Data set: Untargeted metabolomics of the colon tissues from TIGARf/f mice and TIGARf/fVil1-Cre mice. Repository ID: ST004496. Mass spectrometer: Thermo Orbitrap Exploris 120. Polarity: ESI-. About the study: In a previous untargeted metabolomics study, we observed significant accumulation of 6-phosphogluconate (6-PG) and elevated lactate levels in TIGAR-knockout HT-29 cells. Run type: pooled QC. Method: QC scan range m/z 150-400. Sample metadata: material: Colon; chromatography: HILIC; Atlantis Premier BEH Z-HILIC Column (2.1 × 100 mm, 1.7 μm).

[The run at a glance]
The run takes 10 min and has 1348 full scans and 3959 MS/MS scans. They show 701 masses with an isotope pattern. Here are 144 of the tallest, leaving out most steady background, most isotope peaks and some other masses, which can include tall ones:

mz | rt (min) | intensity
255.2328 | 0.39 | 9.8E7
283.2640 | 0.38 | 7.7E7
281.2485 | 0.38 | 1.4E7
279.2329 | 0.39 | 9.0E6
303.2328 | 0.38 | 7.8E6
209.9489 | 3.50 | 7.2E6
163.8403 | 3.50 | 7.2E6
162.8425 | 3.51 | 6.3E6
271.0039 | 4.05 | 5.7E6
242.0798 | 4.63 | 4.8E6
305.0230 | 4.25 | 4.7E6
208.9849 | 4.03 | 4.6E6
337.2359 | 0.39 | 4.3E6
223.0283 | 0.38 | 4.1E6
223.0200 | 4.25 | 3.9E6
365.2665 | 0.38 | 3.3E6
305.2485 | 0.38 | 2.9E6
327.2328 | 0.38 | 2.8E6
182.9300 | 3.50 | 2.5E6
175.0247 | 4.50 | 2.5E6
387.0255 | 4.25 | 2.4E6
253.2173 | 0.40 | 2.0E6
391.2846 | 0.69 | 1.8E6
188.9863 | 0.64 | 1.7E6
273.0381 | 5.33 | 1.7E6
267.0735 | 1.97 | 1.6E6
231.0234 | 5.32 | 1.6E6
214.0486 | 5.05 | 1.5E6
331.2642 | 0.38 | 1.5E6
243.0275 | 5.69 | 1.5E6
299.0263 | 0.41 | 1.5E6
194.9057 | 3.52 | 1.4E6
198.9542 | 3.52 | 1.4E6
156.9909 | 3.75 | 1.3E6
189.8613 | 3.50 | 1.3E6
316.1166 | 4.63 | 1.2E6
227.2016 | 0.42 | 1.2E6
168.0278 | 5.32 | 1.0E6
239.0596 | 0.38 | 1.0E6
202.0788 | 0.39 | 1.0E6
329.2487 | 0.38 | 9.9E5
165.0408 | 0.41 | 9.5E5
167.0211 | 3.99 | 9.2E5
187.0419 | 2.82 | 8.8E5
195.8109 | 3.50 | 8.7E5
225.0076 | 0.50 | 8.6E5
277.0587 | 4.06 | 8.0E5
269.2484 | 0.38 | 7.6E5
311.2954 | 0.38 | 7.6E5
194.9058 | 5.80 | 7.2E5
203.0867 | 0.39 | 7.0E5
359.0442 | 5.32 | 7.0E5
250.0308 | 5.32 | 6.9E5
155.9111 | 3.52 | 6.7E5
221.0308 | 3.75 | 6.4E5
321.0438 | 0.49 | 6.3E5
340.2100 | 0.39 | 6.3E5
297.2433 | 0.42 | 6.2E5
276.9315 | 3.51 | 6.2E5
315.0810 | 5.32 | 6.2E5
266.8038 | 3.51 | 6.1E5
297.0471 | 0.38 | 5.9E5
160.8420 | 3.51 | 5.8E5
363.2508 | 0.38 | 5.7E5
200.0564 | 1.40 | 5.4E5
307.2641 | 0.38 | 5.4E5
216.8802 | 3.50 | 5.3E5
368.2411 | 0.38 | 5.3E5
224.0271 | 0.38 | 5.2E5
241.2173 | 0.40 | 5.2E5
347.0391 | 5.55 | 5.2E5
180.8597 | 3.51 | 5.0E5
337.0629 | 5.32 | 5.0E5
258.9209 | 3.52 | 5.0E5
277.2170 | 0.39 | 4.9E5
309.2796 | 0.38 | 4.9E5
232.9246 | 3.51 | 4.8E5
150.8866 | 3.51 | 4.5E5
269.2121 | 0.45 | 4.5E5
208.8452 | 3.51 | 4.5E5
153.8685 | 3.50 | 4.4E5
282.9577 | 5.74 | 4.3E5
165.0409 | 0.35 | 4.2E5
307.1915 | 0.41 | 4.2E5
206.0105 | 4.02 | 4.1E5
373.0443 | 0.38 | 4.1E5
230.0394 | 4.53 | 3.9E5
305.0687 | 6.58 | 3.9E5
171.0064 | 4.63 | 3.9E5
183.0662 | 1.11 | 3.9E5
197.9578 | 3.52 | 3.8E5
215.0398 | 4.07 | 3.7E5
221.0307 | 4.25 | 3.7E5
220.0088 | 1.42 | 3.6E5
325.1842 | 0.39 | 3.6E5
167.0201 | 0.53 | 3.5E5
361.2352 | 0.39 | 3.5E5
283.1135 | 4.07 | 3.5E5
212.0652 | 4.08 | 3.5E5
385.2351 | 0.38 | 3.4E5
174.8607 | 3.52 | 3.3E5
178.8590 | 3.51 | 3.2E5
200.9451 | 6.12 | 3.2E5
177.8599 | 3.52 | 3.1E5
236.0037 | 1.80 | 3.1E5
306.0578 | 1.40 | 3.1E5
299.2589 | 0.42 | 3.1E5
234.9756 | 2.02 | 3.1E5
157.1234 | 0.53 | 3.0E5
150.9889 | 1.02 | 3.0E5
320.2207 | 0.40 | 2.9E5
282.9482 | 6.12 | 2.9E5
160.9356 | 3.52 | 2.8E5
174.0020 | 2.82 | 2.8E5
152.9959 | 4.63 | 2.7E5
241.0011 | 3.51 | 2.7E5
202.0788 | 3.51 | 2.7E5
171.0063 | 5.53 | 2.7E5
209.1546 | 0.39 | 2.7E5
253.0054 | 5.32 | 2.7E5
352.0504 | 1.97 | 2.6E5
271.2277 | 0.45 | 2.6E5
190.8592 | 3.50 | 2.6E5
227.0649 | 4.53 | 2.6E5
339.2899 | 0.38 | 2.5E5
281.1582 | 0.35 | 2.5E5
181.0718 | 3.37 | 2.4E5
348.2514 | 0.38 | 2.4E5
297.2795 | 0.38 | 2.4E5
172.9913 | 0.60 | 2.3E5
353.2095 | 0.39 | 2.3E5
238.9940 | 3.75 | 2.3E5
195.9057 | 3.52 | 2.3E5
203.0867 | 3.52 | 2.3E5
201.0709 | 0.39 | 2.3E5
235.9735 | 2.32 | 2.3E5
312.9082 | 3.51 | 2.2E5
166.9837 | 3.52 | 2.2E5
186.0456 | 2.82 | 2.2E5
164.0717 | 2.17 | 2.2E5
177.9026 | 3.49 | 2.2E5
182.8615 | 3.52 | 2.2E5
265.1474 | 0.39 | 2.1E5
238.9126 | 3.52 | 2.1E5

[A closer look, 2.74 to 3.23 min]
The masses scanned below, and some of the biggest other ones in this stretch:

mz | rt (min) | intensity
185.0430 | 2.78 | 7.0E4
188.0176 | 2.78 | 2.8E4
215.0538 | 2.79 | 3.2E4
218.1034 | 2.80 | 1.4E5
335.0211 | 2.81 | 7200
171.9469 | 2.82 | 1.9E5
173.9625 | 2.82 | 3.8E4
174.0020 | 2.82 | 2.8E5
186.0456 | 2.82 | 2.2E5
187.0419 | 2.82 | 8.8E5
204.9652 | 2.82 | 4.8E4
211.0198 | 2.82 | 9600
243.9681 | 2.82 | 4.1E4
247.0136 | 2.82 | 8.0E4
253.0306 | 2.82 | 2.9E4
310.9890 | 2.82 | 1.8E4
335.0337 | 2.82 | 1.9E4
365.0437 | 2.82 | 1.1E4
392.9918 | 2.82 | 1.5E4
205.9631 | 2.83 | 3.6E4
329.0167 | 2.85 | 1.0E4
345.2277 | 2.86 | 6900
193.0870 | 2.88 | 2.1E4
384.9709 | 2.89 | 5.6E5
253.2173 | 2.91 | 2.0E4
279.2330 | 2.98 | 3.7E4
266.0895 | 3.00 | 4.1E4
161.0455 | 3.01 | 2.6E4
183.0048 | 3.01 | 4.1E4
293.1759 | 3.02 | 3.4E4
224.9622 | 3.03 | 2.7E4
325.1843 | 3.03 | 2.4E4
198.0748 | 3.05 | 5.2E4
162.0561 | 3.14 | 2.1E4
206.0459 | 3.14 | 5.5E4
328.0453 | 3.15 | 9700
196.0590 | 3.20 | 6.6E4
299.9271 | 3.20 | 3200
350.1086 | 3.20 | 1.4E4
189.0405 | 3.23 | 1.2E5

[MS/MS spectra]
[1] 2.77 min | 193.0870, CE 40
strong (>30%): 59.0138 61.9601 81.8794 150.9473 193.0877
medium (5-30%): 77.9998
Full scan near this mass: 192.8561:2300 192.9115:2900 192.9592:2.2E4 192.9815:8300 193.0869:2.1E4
Tentative composition C11H13O3-. The spectrum may be mixed.

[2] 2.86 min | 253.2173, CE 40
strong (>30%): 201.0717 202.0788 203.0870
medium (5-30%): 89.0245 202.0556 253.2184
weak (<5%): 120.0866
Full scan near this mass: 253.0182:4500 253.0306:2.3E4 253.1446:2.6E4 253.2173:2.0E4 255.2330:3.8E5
Likely formula C16H30O2 ([M-H]-, ion C16H29O2-). Some main peaks are unassigned, so the spectrum may be mixed. The spectrum may be mixed.

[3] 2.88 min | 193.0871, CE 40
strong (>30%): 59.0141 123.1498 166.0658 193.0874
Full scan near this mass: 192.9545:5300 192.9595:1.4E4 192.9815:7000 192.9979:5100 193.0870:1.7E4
Likely formula C11H14O3 ([M-H]-, ion C11H13O3-). The spectrum may be mixed.

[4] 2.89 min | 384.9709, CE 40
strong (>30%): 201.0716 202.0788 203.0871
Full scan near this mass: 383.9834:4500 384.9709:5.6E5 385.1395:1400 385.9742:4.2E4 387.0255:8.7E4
Formula candidates: C16H11Cl2O5S- 0.17.

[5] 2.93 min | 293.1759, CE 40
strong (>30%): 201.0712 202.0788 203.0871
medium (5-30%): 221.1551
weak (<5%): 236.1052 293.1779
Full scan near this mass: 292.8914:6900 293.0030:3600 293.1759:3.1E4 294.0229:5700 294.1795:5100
Tentative composition C17H25O4-. Some main peaks are unassigned, so the spectrum may be mixed.

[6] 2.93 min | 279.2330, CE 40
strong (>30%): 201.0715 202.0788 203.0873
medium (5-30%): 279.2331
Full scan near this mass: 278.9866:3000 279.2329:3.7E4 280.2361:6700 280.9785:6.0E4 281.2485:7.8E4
Tentative composition C18H31O2-. Some main peaks are unassigned, so the spectrum may be mixed.

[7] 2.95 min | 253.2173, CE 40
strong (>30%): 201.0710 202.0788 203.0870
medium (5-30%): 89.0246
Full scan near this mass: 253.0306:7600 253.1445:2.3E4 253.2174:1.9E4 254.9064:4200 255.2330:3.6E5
Likely formula C16H30O2 ([M-H]-, ion C16H29O2-). Some main peaks are unassigned, so the spectrum may be mixed. The spectrum may be mixed.

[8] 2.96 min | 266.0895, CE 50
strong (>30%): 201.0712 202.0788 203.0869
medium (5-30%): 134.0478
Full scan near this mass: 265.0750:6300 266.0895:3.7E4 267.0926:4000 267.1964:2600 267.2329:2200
Tentative composition C10H12N5O4-. Some main peaks are unassigned, so the spectrum may be mixed.

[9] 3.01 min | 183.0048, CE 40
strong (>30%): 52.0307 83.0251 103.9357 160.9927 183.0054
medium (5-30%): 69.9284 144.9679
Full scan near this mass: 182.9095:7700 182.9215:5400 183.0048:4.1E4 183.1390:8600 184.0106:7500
Tentative composition C6H3N2O5-. Some main peaks are unassigned, so the spectrum may be mixed.

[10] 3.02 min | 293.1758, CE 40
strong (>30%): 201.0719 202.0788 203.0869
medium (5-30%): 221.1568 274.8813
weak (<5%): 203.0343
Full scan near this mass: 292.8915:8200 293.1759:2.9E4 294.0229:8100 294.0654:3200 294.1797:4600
Tentative composition C17H25O4-. Some main peaks are unassigned, so the spectrum may be mixed.

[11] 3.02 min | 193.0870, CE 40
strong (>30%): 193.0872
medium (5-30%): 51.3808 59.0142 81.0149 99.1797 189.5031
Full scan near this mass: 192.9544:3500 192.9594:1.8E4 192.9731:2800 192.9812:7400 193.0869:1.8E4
The ion is C11H13O3-. A better scan would help confirm this. The spectrum may be mixed.

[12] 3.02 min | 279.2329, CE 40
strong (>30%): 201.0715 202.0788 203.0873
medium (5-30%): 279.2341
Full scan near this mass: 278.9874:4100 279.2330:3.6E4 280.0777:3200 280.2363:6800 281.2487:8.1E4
Tentative composition C18H31O2-. Some main peaks are unassigned, so the spectrum may be mixed.

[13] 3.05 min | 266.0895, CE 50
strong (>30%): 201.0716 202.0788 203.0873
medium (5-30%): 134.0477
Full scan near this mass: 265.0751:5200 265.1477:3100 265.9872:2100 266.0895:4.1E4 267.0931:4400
Tentative composition C10H12N5O4-. Some main peaks are unassigned, so the spectrum may be mixed.

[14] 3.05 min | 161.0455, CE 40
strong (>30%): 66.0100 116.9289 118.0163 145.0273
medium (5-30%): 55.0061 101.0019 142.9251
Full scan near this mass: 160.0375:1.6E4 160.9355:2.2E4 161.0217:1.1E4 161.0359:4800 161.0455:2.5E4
The ion is C6H9O5-. This ion alone may not settle the call. Some main peaks are unassigned, so the spectrum may be mixed. The spectrum may be mixed.

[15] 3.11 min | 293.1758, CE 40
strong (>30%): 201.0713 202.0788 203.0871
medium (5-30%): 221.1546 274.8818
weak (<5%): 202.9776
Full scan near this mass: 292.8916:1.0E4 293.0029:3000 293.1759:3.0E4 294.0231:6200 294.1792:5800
Tentative composition C17H25O4-. Some main peaks are unassigned, so the spectrum may be mixed.

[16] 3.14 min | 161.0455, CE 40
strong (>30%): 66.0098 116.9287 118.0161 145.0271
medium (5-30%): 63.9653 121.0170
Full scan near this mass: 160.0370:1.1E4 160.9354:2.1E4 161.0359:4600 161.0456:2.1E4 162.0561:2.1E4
The ion is C6H9O5-. This ion alone may not settle the call. Some main peaks are unassigned, so the spectrum may be mixed. The spectrum may be mixed.

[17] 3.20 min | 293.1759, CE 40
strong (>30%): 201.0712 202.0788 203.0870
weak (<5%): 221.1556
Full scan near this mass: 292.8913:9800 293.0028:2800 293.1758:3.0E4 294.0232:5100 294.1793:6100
Tentative composition C17H25O4-. Some main peaks are unassigned, so the spectrum may be mixed.

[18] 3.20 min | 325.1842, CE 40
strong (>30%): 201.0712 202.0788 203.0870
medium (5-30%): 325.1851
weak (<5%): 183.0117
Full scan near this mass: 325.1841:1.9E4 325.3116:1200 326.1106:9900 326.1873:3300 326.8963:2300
Formula candidates: C19H22FN4- 0.12.

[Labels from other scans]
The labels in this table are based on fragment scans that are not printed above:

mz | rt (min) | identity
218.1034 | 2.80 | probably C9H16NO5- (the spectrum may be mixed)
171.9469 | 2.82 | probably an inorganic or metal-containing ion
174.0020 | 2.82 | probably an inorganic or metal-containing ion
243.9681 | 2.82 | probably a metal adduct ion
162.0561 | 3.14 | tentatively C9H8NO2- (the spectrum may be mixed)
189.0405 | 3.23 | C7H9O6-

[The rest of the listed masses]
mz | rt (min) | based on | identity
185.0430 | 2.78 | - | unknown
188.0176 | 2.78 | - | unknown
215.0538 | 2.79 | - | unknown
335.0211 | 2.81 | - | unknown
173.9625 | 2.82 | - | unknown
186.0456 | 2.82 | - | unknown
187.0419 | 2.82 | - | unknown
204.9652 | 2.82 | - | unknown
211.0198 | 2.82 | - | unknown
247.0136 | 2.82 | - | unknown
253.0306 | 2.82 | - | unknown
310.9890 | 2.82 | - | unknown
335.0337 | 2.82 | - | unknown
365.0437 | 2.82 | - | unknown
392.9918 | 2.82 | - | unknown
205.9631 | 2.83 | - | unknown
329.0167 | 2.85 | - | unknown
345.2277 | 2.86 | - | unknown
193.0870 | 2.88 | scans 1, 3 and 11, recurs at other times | probably C11H14O3 [M-H]- (the spectrum may be mixed) (perhaps background, or a peak's tail)
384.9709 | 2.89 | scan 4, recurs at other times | unknown (perhaps background, or a peak's tail)
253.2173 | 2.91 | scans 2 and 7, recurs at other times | probably C16H30O2 [M-H]- (the spectrum may be mixed) (perhaps background, or a peak's tail)
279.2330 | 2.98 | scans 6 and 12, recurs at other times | tentatively C18H31O2- (the spectrum may be mixed) (perhaps background, or a peak's tail)
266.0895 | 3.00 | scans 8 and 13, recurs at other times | tentatively C10H12N5O4- (the spectrum may be mixed) (perhaps background, or a peak's tail)
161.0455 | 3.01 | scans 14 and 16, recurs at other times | probably C6H9O5- (the spectrum may be mixed) (perhaps background, or a peak's tail)
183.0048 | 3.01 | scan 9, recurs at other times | tentatively C6H3N2O5- (the spectrum may be mixed) (perhaps background, or a peak's tail)
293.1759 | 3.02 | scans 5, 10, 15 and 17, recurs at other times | tentatively C17H25O4- (the spectrum may be mixed) (perhaps background, or a peak's tail)
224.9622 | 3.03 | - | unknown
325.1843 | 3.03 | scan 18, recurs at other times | unknown (perhaps background, or a peak's tail)
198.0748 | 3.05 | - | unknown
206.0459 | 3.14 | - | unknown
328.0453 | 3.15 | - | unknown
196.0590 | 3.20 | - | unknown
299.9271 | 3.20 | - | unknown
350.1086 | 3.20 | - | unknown